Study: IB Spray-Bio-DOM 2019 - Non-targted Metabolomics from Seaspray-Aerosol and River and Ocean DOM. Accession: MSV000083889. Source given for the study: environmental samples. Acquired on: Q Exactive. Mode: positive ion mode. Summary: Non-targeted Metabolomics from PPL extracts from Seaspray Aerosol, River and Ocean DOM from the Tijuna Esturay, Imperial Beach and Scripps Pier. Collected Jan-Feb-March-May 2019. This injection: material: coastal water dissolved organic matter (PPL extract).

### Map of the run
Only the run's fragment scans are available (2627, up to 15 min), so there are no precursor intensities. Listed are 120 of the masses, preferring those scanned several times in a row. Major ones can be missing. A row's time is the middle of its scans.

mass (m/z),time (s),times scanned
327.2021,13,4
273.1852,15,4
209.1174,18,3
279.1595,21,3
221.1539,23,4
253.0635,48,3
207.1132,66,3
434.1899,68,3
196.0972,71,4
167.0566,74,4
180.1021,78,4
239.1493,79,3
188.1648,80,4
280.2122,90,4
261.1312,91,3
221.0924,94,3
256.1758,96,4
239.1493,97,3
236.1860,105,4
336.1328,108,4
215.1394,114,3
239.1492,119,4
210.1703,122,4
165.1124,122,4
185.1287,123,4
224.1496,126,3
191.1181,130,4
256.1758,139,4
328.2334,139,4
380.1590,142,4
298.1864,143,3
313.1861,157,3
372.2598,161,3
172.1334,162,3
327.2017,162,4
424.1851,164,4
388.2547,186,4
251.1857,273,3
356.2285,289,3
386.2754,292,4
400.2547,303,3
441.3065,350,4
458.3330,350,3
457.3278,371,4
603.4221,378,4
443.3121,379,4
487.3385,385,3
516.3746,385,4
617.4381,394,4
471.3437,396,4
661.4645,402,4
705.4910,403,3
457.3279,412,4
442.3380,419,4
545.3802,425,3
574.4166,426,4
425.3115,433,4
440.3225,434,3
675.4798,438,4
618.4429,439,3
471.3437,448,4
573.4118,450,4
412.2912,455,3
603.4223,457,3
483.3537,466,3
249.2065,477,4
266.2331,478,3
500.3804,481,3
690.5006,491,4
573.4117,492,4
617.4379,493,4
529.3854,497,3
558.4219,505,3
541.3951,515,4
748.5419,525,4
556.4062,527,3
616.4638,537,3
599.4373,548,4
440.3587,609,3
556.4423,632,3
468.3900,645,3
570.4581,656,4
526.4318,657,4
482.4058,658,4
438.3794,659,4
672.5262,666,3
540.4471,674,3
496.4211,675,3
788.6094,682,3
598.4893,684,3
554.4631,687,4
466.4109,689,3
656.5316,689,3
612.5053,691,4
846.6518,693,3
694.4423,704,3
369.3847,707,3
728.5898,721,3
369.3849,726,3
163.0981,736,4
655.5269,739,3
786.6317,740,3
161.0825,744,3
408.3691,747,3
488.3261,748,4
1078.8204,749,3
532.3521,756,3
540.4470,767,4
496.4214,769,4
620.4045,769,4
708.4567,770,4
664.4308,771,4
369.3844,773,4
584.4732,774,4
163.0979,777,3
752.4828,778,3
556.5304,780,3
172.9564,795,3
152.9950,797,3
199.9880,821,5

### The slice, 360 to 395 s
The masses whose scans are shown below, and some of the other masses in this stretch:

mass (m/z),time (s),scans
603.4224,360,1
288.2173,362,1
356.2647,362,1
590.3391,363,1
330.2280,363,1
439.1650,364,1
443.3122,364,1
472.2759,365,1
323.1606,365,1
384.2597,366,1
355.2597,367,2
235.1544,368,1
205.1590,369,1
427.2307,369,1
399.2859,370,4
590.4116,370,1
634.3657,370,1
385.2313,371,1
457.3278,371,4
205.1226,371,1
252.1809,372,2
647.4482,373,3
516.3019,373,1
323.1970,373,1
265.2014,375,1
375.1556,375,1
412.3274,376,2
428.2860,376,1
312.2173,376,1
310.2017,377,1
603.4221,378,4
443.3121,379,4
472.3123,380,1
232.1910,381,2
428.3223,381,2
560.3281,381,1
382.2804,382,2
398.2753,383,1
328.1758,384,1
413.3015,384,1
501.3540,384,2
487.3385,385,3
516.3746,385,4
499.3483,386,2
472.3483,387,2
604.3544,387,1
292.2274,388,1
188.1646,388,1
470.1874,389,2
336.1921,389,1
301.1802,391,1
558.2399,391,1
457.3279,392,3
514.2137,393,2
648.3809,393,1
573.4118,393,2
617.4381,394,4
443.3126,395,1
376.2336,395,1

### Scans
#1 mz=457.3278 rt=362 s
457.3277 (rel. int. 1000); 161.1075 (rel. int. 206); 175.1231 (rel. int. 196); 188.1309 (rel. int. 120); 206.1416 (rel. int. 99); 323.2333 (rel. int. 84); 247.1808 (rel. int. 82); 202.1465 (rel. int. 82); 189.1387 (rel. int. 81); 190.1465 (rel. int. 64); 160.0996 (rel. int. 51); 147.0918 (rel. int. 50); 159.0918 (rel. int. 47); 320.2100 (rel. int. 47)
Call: Tentative composition C24H45N2O6+.
Peaks: 457.3277 = C24H45N2O6+ (precursor); 323.2333 = C18H31N2O3+; 247.1808 = C15H23N2O+; 206.1416 = C12H18N2O+•; 202.1465 = C13H18N2+•; 190.1465 = C12H18N2+•; 189.1387 = C12H17N2+; 188.1309 = C12H16N2+•; 175.1231 = C11H15N2+; 161.1075 = C10H13N2+; 160.0996 = C10H12N2+•; 159.0918 = C10H11N2+; 147.0918 = C9H11N2+

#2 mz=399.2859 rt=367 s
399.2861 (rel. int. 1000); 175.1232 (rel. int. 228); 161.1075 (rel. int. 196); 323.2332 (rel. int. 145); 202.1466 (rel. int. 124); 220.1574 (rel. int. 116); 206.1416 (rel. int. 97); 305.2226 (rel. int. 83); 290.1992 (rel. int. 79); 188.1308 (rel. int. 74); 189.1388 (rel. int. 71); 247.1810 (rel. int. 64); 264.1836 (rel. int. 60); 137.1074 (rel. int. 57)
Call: Best formula C21H38N2O5 as [M+H]+; not identified further.
Peaks: 399.2861 = C21H39N2O5+ (precursor); 323.2332 = C18H31N2O3+ loss of C3H8O2; 305.2226 = C18H29N2O2+; 264.1836 = C15H24N2O2+•; 220.1574 = C13H20N2O+•; 206.1416 = C12H18N2O+•; 202.1466 = C13H18N2+•; 189.1388 = C12H17N2+; 188.1308 = C12H16N2+•; 175.1232 = C11H15N2+; 161.1075 = C10H13N2+; 137.1074 = C8H13N2+

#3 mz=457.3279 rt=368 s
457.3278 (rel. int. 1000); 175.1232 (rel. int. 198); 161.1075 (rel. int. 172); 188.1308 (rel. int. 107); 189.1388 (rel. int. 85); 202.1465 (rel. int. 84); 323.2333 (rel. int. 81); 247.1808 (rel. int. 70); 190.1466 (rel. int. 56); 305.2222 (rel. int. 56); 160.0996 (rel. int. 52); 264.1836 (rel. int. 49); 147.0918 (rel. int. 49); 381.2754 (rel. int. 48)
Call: Tentative composition C24H45N2O6+.
Peaks: 457.3278 = C24H45N2O6+ (precursor); 381.2754 = C21H37N2O4+ loss of C3H8O2; 323.2333 = C18H31N2O3+; 264.1836 = C15H24N2O2+•; 247.1808 = C15H23N2O+; 202.1465 = C13H18N2+•; 190.1466 = C12H18N2+•; 189.1388 = C12H17N2+; 188.1308 = C12H16N2+•; 175.1232 = C11H15N2+; 161.1075 = C10H13N2+; 160.0996 = C10H12N2+•; 147.0918 = C9H11N2+

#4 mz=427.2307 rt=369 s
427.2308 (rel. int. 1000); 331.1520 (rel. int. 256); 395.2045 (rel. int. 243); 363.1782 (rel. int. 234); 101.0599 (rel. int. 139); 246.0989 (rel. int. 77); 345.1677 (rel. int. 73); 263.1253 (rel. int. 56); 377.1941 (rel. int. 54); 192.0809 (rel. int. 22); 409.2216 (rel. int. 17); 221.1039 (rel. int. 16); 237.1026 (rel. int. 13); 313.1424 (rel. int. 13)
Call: Mass differences fit CH4O to 395.2045. Small ions: 101.0599 C5H9O2+. Candidate ion formulas, none certain: C20H36NaO8+, score 0.35. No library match.

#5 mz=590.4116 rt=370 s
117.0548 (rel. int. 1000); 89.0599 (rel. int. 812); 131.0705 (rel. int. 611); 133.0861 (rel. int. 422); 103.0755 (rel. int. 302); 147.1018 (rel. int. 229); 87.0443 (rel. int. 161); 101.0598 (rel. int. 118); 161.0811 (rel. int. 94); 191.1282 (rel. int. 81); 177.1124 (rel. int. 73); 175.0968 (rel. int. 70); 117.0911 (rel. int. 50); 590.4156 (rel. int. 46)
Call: Ion C27H60NO12+, likely [M+NH4]+ of C27H56O12; structure open. Likely class: Organooxygen compounds.
Peaks: 590.4156 = C27H60NO12+ (precursor); 191.1282 = C9H19O4+; 177.1124 = C8H17O4+; 175.0968 = C8H15O4+; 161.0811 = C7H13O4+; 147.1018 = C7H15O3+; 131.0705 = C6H11O3+; 117.0911 = C6H13O2+; 117.0548 = C5H9O3+; 103.0755 = C5H11O2+; 101.0598 = C5H9O2+; 89.0599 = C4H9O2+; 87.0443 = C4H7O2+

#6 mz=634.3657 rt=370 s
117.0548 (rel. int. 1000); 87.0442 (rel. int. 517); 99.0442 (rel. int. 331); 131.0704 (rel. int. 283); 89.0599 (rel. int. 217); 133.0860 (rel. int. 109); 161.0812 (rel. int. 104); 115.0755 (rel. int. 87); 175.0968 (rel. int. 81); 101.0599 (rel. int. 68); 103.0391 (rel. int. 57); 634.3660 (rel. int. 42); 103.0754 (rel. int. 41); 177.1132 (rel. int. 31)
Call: Ion C27H56NO15+, likely [M+NH4]+ of C27H52O15; structure open. Likely class: Carboxylic acids and derivatives.
Peaks: 634.3660 = C27H56NO15+ (precursor); 175.0968 = C8H15O4+; 161.0812 = C7H13O4+; 131.0704 = C6H11O3+; 117.0548 = C5H9O3+; 115.0755 = C6H11O2+; 103.0754 = C5H11O2+; 103.0391 = C4H7O3+; 101.0599 = C5H9O2+; 99.0442 = C5H7O2+; 89.0599 = C4H9O2+; 87.0442 = C4H7O2+
Chance of each structure for C27H52O15 [M+NH4]+: COC(=O)CCOCCOCCOCCOCCOCCOCCOCCOCCOCCOCCOCCC(=O)O (23%); COC(=O)CCOCCOCCOCCOCCOCCOCCOCCOCCOCCOCCOCC(=O)OC (20%); CC(=O)OCCOCCOCCOCCOCCOCCOCCOCCOCCOCCOCCOCCC(=O)O (6%); not listed (51%)

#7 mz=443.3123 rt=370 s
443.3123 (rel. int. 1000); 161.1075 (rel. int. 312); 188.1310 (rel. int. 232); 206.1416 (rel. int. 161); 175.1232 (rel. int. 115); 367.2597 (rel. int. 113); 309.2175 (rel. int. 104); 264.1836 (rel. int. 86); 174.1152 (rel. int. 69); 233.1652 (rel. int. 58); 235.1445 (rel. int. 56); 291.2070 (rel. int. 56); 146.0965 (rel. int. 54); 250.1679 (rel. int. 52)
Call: Formula only (level 4): C23H42N2O6, [M+H]+.
Peaks: 443.3123 = C23H43N2O6+ (precursor); 367.2597 = C20H35N2O4+ loss of C3H8O2; 309.2175 = C17H29N2O3+; 264.1836 = C15H24N2O2+•; 250.1679 = C14H22N2O2+•; 235.1445 = C13H19N2O2+; 233.1652 = C14H21N2O+; 206.1416 = C12H18N2O+•; 188.1310 = C12H16N2+•; 175.1232 = C11H15N2+; 174.1152 = C11H14N2+•; 161.1075 = C10H13N2+; 146.0965 = C10H12N+

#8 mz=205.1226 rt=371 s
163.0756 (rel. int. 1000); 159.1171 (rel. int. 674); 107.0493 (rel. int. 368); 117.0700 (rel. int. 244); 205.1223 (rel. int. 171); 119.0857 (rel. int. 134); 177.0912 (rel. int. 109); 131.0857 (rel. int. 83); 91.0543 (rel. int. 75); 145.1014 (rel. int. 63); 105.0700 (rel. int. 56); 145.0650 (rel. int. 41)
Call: C13H18O3, seen as [M+H-H2O]+; assigned to 2-Hydroxyibuprofen, CC(C(=O)O)c1ccc(CC(C)(C)O)cc1. Likely class: Phenylpropanoic acids.
Peaks: 205.1223 = C13H17O2+ (precursor); 177.0912 = C11H13O2+ loss of C2H4; 163.0756 = C10H11O2+ loss of C3H6; 159.1171 = C12H15+ loss of CH2O2; 145.1014 = C11H13+ loss of C2H4O2; 145.0650 = C10H9O+ loss of C3H8O; 131.0857 = C10H11+ loss of C3H6O2; 119.0857 = C9H11+ loss of C4H6O2; 117.0700 = C9H9+ loss of C4H8O2; 107.0493 = C7H7O+ loss of C6H10O; 105.0700 = C8H9+; 91.0543 = C7H7+ benzyl/tropylium
Chance of each structure for C13H18O3 [M+H-H2O]+: 2-Hydroxyibuprofen, CC(C(=O)O)c1ccc(CC(C)(C)O)cc1 (92%); 1-Hydroxyibuprofen, CC(C(=O)O)c1ccc(C(O)C(C)C)cc1 (3%); not listed (5%)

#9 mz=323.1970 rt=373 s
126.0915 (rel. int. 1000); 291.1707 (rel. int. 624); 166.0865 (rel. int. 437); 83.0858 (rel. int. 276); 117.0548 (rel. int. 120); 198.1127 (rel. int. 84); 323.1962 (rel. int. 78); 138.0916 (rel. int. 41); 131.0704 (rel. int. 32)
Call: The ion is C17H27N2O4+.
Peaks: 323.1962 = C17H27N2O4+ (precursor); 291.1707 = C16H23N2O3+ loss of CH4O; 198.1127 = C10H16NO3+; 166.0865 = C9H12NO2+; 138.0916 = C8H12NO+; 126.0915 = C7H12NO+; 117.0548 = C5H9O3+; 83.0858 = C6H11+

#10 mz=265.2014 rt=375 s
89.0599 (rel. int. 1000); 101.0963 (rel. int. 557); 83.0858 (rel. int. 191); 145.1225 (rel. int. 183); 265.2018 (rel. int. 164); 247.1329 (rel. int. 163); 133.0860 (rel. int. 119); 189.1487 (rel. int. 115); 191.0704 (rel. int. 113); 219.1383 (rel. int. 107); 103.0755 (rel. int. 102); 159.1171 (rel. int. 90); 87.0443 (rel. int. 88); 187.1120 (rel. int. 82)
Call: Ion C13H29O5+, likely [M+H]+ of C13H28O5; structure open. Likely class: Organooxygen compounds.
Peaks: 265.2018 = C13H29O5+ (precursor); 189.1487 = C10H21O3+ loss of C3H8O2; 145.1225 = C8H17O2+; 103.0755 = C5H11O2+; 101.0963 = C6H13O+; 89.0599 = C4H9O2+; 87.0443 = C4H7O2+; 83.0858 = C6H11+

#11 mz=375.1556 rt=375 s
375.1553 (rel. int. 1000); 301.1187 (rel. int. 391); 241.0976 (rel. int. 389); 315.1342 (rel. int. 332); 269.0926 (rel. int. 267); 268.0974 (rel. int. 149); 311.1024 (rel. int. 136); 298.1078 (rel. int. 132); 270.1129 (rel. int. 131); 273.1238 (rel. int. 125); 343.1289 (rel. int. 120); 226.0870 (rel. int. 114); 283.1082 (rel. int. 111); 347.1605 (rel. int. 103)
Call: Ion C19H23N2O6+, likely [M+H]+ of C19H22N2O6; structure open.
Peaks: 375.1553 = C19H23N2O6+ (precursor); 347.1605 = C18H23N2O5+ loss of CO; 343.1289 = C18H19N2O5+ loss of CH4O; 315.1342 = C17H19N2O4+ loss of C2H4O2; 311.1024 = C17H15N2O4+; 301.1187 = C16H17N2O4+ loss of C3H6O2; 298.1078 = C17H16NO4+ loss of C2H7NO2; 283.1082 = C16H15N2O3+ loss of C3H8O3; 273.1238 = C15H17N2O3+; 270.1129 = C16H16NO3+; 269.0926 = C15H13N2O3+; 268.0974 = C16H14NO3+; 241.0976 = C14H13N2O2+; 226.0870 = C14H12NO2+

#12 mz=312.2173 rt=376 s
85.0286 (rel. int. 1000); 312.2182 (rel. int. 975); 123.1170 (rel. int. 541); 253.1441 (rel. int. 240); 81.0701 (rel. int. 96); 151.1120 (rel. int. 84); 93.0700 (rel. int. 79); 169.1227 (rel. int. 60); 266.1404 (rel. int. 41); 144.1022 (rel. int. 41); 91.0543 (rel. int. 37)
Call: [M+H]+ of CAR 10:2, C17H29NO4 (rule-based lipid annotation).
Peaks: 312.2182 = C17H30NO4+ (precursor); 253.1441 = C14H21O4+ loss of C3H9N; 169.1227 = C10H17O2+; 151.1120 = C10H15O+; 144.1022 = C7H14NO2+; 123.1170 = C9H15+; 93.0700 = C7H9+; 85.0286 = C4H5O2+; 81.0701 = C6H9+

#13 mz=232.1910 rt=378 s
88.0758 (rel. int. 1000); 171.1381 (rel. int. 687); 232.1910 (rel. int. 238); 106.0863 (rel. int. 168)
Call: The ion is C12H26NO3+. Likely class: Fatty Acyls.
Peaks: 232.1910 = C12H26NO3+ (precursor); 171.1381 = C10H19O2+ loss of C2H7NO; 106.0863 = C4H12NO2+; 88.0758 = C4H10NO+

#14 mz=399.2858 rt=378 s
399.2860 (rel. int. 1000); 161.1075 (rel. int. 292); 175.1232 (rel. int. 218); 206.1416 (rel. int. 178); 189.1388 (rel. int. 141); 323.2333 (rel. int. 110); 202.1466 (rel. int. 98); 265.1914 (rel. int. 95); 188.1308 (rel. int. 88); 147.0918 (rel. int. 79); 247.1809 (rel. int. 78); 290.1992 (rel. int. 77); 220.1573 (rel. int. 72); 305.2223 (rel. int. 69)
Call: Formula C21H38N2O5 ([M+H]+), rings plus double bonds: 4. No structure assigned.
Peaks: 399.2860 = C21H39N2O5+ (precursor); 323.2333 = C18H31N2O3+ loss of C3H8O2; 305.2223 = C18H29N2O2+; 265.1914 = C15H25N2O2+; 220.1573 = C13H20N2O+•; 206.1416 = C12H18N2O+•; 202.1466 = C13H18N2+•; 189.1388 = C12H17N2+; 188.1308 = C12H16N2+•; 175.1232 = C11H15N2+; 161.1075 = C10H13N2+; 147.0918 = C9H11N2+

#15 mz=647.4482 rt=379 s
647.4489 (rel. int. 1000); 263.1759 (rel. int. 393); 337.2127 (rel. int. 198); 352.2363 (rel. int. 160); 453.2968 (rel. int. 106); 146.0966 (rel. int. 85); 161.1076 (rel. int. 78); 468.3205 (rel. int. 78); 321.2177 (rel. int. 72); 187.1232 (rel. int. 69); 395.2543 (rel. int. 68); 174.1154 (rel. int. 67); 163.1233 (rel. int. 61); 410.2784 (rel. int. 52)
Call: Small ions: 163.1233 C10H15N2+, 161.1076 C10H13N2+, 146.0966 C10H12N+. No confident formula. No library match.

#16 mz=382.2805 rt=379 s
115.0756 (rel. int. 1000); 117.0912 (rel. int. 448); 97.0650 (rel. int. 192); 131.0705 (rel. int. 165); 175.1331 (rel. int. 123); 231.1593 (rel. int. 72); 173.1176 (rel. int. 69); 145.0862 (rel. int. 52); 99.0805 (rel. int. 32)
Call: Ion C18H40NO7+, likely [M+NH4]+ of C18H36O7; structure open. Likely class: Organooxygen compounds.
Peaks: 175.1331 = C9H19O3+; 173.1176 = C9H17O3+; 145.0862 = C7H13O3+; 131.0705 = C6H11O3+; 117.0912 = C6H13O2+; 115.0756 = C6H11O2+; 97.0650 = C6H9O+
Chance of each structure for C18H36O7 [M+NH4]+: CC(O)COC(C)COC(C)COC(C)COC(C)COCC1CO1 (in silico) (7%); CC(O)COC(C)COCC(C)OCC(C)OCC1COC(C)(C)O1 (4%); CC(=O)COCC(C)OCC(C)OCC(C)OCC(C)OCC(C)O (in silico) (3%); not listed (86%)

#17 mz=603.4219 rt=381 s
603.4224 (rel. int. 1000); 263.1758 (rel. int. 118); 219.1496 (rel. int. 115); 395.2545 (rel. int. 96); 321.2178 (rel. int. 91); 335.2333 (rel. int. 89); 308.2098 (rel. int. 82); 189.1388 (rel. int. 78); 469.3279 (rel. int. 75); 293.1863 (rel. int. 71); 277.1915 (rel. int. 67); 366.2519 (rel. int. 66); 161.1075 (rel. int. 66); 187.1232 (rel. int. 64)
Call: Small ions: 161.1075 C10H13N2+. No confident formula. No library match.

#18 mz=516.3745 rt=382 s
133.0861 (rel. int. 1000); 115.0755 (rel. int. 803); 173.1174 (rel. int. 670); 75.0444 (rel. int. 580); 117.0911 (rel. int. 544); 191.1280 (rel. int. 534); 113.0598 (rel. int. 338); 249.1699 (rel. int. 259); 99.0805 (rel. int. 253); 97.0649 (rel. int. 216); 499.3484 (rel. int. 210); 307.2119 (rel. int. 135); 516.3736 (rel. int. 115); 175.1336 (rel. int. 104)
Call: Ion C24H54NO10+, likely [M+NH4]+ of C24H50O10; structure open.
Peaks: 516.3736 = C24H54NO10+ (precursor); 499.3484 = C24H51O10+ loss of NH3; 249.1699 = C12H25O5+; 191.1280 = C9H19O4+; 175.1336 = C9H19O3+; 173.1174 = C9H17O3+; 117.0911 = C6H13O2+; 115.0755 = C6H11O2+; 113.0598 = C6H9O2+; 99.0805 = C6H11O+; 97.0649 = C6H9O+; 75.0444 = C3H7O2+

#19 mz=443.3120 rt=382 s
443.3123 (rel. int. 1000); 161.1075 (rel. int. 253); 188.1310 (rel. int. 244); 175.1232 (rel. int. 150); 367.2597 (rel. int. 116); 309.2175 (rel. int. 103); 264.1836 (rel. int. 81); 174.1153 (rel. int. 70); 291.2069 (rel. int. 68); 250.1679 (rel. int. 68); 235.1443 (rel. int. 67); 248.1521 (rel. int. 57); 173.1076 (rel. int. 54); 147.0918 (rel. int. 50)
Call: Ion C23H43N2O6+; neutral C23H42N2O6, RDBE 4; structure open.
Peaks: 443.3123 = C23H43N2O6+ (precursor); 367.2597 = C20H35N2O4+ loss of C3H8O2; 309.2175 = C17H29N2O3+; 264.1836 = C15H24N2O2+•; 250.1679 = C14H22N2O2+•; 235.1443 = C13H19N2O2+; 188.1310 = C12H16N2+•; 175.1232 = C11H15N2+; 174.1153 = C11H14N2+•; 173.1076 = C11H13N2+; 161.1075 = C10H13N2+; 147.0918 = C9H11N2+

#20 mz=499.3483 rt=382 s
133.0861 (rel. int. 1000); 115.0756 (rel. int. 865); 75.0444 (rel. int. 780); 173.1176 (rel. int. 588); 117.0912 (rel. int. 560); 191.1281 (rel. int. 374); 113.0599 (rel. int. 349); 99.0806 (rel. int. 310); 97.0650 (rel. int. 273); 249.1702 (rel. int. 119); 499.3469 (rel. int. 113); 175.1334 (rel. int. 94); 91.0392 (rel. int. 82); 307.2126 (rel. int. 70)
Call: Comes out with scan 18, and together they fit one molecule, C24H50O10, as [M+NH4]+ there and [M+H]+ here. That would make the ion C24H51O10+.
Peaks: 499.3469 = C24H51O10+ (precursor); 307.2126 = C15H31O6+; 249.1702 = C12H25O5+; 191.1281 = C9H19O4+; 175.1334 = C9H19O3+; 173.1176 = C9H17O3+; 117.0912 = C6H13O2+; 115.0756 = C6H11O2+; 113.0599 = C6H9O2+; 99.0806 = C6H11O+; 97.0650 = C6H9O+; 91.0392 = C3H7O3+; 75.0444 = C3H7O2+

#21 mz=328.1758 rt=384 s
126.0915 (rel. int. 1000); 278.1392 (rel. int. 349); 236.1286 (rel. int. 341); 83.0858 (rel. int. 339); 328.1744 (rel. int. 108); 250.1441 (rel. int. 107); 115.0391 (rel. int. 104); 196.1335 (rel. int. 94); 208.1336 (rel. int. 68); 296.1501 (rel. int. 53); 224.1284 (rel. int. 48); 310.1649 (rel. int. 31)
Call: The ion is C16H26NO6+.
Peaks: 328.1744 = C16H26NO6+ (precursor); 296.1501 = C15H22NO5+ loss of CH4O; 278.1392 = C15H20NO4+; 250.1441 = C14H20NO3+ loss of C2H6O3; 236.1286 = C13H18NO3+ loss of C3H8O3; 224.1284 = C12H18NO3+; 208.1336 = C12H18NO2+; 196.1335 = C11H18NO2+; 126.0915 = C7H12NO+; 115.0391 = C5H7O3+; 83.0858 = C6H11+

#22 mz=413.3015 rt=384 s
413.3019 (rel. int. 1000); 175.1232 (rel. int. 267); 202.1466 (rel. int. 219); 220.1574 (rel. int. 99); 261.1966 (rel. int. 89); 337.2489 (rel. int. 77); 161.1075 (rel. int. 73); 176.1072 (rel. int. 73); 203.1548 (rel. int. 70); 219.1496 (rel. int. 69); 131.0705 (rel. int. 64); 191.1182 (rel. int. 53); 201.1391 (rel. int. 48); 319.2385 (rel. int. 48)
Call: Candidate ion formulas, none certain: C22H41N2O5+, score 0.65. Assuming C22H41N2O5+: fragments: 337.2489 C19H33N2O3+, 319.2385 C19H31N2O2+, 219.1496 C13H19N2O+, 203.1548 C13H19N2+, 201.1391 C13H17N2+, 191.1182 C11H15N2O+, 176.1072 C11H14NO+, 175.1232 C11H15N2+, 161.1075 C10H13N2+, 131.0705 C6H11O3+. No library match.

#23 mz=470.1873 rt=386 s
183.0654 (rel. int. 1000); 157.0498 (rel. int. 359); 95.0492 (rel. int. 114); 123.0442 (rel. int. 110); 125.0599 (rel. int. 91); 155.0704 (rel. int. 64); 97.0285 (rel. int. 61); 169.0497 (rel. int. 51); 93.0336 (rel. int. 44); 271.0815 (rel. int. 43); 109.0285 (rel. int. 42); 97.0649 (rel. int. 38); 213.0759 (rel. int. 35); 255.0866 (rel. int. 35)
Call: Ion C18H32NO13+, likely [M+NH4]+ of C18H28O13; structure open.
Peaks: 183.0654 = C9H11O4+; 169.0497 = C8H9O4+; 157.0498 = C7H9O4+; 155.0704 = C8H11O3+; 125.0599 = C7H9O2+; 123.0442 = C7H7O2+; 109.0285 = C6H5O2+; 97.0285 = C5H5O2+; 95.0492 = C6H7O+; 93.0336 = C6H5O+

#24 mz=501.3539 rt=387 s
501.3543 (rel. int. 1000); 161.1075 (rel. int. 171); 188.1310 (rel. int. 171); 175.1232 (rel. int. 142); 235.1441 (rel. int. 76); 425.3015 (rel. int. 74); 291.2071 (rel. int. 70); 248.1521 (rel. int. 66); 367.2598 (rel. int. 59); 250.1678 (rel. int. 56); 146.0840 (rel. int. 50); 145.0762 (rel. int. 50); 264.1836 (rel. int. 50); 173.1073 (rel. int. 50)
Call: Candidate ion formulas, none certain: C26H49N2O7+, score 0.61. Assuming C26H49N2O7+: fragment formulas: 425.3015 C23H41N2O5+, 367.2598 C20H35N2O4+, 235.1441 C13H19N2O2+, 175.1232 C11H15N2+, 173.1073 C11H13N2+, 161.1075 C10H13N2+, 145.0762 C9H9N2+. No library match.

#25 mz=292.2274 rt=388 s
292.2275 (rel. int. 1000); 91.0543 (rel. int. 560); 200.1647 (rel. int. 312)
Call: Ion C18H30NO2+, likely [M]+ of C18H30NO2; structure open. Likely class: Benzene and substituted derivatives.
Peaks: 292.2275 = C18H30NO2+ (precursor); 200.1647 = C11H22NO2+ loss of C7H8; 91.0543 = C7H7+
Chance of each structure for C18H30NO2 [M]+: C[N+](C)(CCCCCCCCC(=O)O)Cc1ccccc1 (in silico) (13%); not listed (87%)

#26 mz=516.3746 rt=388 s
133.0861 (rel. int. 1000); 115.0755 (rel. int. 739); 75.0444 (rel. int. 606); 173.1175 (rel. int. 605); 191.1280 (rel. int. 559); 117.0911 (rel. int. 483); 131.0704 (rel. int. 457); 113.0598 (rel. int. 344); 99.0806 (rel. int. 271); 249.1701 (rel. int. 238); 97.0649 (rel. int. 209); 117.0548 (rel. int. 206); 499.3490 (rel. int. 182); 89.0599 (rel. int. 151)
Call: Ion C24H54NO10+, likely [M+NH4]+ of C24H50O10; structure open.
Peaks: 499.3490 = C24H51O10+ loss of NH3; 249.1701 = C12H25O5+; 191.1280 = C9H19O4+; 173.1175 = C9H17O3+; 131.0704 = C6H11O3+; 117.0911 = C6H13O2+; 117.0548 = C5H9O3+; 115.0755 = C6H11O2+; 113.0598 = C6H9O2+; 99.0806 = C6H11O+; 97.0649 = C6H9O+; 89.0599 = C4H9O2+; 75.0444 = C3H7O2+

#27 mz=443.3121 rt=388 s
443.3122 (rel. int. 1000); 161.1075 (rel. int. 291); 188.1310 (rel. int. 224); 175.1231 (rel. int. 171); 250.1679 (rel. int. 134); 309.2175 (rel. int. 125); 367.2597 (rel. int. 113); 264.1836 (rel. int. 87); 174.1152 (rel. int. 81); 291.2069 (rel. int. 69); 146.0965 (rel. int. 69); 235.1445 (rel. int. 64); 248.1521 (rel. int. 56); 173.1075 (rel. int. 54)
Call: Formula C23H42N2O6 ([M+H]+), rings plus double bonds: 4. No structure assigned.
Peaks: 443.3122 = C23H43N2O6+ (precursor); 367.2597 = C20H35N2O4+ loss of C3H8O2; 309.2175 = C17H29N2O3+; 264.1836 = C15H24N2O2+•; 250.1679 = C14H22N2O2+•; 235.1445 = C13H19N2O2+; 188.1310 = C12H16N2+•; 175.1231 = C11H15N2+; 174.1152 = C11H14N2+•; 173.1075 = C11H13N2+; 161.1075 = C10H13N2+; 146.0965 = C10H12N+

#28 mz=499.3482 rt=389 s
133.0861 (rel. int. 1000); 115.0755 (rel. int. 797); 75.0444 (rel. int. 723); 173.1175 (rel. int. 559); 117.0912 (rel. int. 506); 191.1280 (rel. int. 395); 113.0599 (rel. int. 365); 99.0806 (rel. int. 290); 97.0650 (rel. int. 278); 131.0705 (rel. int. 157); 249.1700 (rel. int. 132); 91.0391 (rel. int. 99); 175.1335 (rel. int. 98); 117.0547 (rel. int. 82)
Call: Appears at about the same time as scan 18, and together they fit one molecule, C24H50O10, as [M+NH4]+ there and [M+H]+ here. So this ion is probably C24H51O10+.
Peaks: 249.1700 = C12H25O5+; 191.1280 = C9H19O4+; 175.1335 = C9H19O3+; 173.1175 = C9H17O3+; 131.0705 = C6H11O3+; 117.0912 = C6H13O2+; 117.0547 = C5H9O3+; 115.0755 = C6H11O2+; 113.0599 = C6H9O2+; 99.0806 = C6H11O+; 97.0650 = C6H9O+; 91.0391 = C3H7O3+; 75.0444 = C3H7O2+

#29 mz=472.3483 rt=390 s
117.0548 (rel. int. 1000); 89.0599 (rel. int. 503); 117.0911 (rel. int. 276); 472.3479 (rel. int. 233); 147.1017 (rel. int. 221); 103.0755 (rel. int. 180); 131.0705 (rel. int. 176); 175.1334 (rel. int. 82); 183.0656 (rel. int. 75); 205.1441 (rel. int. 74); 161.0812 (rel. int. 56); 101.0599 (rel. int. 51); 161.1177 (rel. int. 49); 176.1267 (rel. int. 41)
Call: Ion C22H50NO9+, likely [M+NH4]+ of C22H46O9; structure open. Likely class: Organooxygen compounds.
Peaks: 472.3479 = C22H50NO9+ (precursor); 205.1441 = C10H21O4+; 183.0656 = C9H11O4+; 175.1334 = C9H19O3+; 161.1177 = C8H17O3+; 161.0812 = C7H13O4+; 147.1017 = C7H15O3+; 131.0705 = C6H11O3+; 117.0911 = C6H13O2+; 117.0548 = C5H9O3+; 103.0755 = C5H11O2+; 101.0599 = C5H9O2+; 89.0599 = C4H9O2+

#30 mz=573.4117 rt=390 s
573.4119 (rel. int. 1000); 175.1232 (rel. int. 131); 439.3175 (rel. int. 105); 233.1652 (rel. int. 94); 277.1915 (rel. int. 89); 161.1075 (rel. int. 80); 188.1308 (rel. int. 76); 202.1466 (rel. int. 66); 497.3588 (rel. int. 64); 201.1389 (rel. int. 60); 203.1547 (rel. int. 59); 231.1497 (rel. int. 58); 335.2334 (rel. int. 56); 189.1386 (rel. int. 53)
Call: Candidate ion formulas, none certain: C30H57N2O8+, score 0.66. Assuming C30H57N2O8+: fragments: 497.3588 C27H49N2O6+, 439.3175 C24H43N2O5+, 277.1915 C16H25N2O2+, 233.1652 C14H21N2O+, 231.1497 C14H19N2O+, 203.1547 C13H19N2+, 201.1389 C13H17N2+, 189.1386 C12H17N2+, 175.1232 C11H15N2+, 161.1075 C10H13N2+. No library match.

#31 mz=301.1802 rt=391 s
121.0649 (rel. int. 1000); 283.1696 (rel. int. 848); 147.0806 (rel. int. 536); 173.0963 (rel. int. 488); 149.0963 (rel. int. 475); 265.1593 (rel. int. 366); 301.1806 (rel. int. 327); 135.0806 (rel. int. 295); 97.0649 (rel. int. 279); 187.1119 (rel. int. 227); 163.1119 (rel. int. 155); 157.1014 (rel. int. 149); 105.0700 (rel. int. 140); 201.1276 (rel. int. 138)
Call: Ion C19H25O3+, likely [M+H]+ of C19H24O3; structure open. Likely class: Steroids and steroid derivatives.
Peaks: 301.1806 = C19H25O3+ (precursor); 283.1696 = C19H23O2+ loss of H2O; 265.1593 = C19H21O+ loss of 2 H2O; 201.1276 = C14H17O+; 187.1119 = C13H15O+; 173.0963 = C12H13O+; 163.1119 = C11H15O+; 157.1014 = C12H13+; 149.0963 = C10H13O+; 147.0806 = C10H11O+; 135.0806 = C9H11O+; 121.0649 = C8H9O+; 105.0700 = C8H9+; 97.0649 = C6H9O+
Chance of each structure for C19H24O3 [M+H]+: CC12C=CC(=O)C=C1CCC1C2C(O)CC2(C)C(=O)CCC12 (15%); CC12C=CC(=O)CC1=CC(O)C1C2CCC2(C)C(=O)CCC12 (4%); CC12C=CC(=O)C=C1CCC1C2CC(O)C2(C)C(=O)CCC12 (3%); 14-Hydroxyandrosta-1,4-diene-3,17-dione, CC12C=CC(=O)C=C1CCC1C2CCC2(C)C(=O)CCC12O (3%); not listed (75%)

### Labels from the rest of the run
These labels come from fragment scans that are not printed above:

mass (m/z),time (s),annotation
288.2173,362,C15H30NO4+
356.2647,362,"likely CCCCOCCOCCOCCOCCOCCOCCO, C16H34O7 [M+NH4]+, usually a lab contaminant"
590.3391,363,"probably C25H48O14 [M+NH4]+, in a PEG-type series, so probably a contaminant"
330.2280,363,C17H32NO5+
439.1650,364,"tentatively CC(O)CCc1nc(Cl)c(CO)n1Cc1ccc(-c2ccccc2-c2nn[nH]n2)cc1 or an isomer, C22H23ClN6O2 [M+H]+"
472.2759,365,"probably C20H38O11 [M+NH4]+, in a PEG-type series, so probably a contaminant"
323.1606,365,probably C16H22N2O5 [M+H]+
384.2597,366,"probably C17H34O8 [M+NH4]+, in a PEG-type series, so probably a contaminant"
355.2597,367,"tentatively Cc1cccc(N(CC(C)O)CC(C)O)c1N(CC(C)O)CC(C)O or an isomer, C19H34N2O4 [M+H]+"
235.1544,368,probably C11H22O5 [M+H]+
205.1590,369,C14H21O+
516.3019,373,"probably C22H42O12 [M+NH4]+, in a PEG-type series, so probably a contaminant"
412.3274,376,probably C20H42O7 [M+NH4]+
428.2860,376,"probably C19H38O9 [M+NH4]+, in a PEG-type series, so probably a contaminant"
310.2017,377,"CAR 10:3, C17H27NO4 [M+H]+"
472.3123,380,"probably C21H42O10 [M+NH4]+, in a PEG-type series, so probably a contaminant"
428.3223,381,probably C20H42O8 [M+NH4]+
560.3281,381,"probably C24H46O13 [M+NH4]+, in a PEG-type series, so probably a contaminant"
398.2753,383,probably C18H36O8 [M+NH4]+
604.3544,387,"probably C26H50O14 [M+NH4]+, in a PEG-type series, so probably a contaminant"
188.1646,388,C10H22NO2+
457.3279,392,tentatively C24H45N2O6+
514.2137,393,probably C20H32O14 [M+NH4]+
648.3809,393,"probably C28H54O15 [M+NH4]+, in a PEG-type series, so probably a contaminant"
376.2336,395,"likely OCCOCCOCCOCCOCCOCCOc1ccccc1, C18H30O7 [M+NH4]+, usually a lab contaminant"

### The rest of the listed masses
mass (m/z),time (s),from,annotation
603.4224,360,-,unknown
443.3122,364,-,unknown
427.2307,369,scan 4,unknown
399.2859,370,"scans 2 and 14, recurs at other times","probably C21H38N2O5 [M+H]+ (perhaps background, or a peak's tail)"
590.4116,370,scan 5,probably C27H56O12 [M+NH4]+
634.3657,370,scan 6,"probably C27H52O15 [M+NH4]+, in a PEG-type series, so probably a contaminant"
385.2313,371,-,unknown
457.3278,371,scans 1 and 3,tentatively C24H45N2O6+
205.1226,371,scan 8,"2-Hydroxyibuprofen, C13H18O3 [M+H-H2O]+"
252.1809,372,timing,probably [M+NH4]+ of the molecule that gives 235.1544 (C11H22O5)
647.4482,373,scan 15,unknown
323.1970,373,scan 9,C17H27N2O4+
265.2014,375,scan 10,probably C13H28O5 [M+H]+
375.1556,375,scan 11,probably C19H22N2O6 [M+H]+
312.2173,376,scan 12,"CAR 10:2, C17H29NO4 [M+H]+"
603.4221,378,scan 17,unknown
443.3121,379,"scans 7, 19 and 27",probably C23H42N2O6 [M+H]+
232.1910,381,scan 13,C12H26NO3+
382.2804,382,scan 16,probably C18H36O7 [M+NH4]+
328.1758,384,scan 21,C16H26NO6+
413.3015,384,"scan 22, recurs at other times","unknown (perhaps background, or a peak's tail)"
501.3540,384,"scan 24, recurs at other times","unknown (perhaps background, or a peak's tail)"
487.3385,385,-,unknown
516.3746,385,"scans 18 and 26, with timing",probably [M+NH4]+ of the molecule that gives 499.3483 (C24H50O10)
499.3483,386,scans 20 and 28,probably C24H50O10 [M+H]+
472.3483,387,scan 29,probably C22H46O9 [M+NH4]+
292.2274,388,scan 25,probably C18H30NO2 [M]+
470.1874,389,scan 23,probably C18H28O13 [M+NH4]+
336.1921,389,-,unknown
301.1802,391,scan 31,probably C19H24O3 [M+H]+
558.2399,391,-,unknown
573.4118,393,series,"probably a PEG-type polymer or detergent, in a series with steps of C2H4O"
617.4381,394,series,"probably a PEG-type polymer or detergent, in a series with steps of C2H4O"
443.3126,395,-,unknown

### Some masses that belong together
- At 368 s, 2 masses probably come from one molecule, C11H22O5: 235.1544 [M+H]+ and 252.1809 [M+NH4]+.
- At 386 s, 2 masses probably come from one molecule, C24H50O10: 499.3483 [M+H]+ and 516.3746 [M+NH4]+.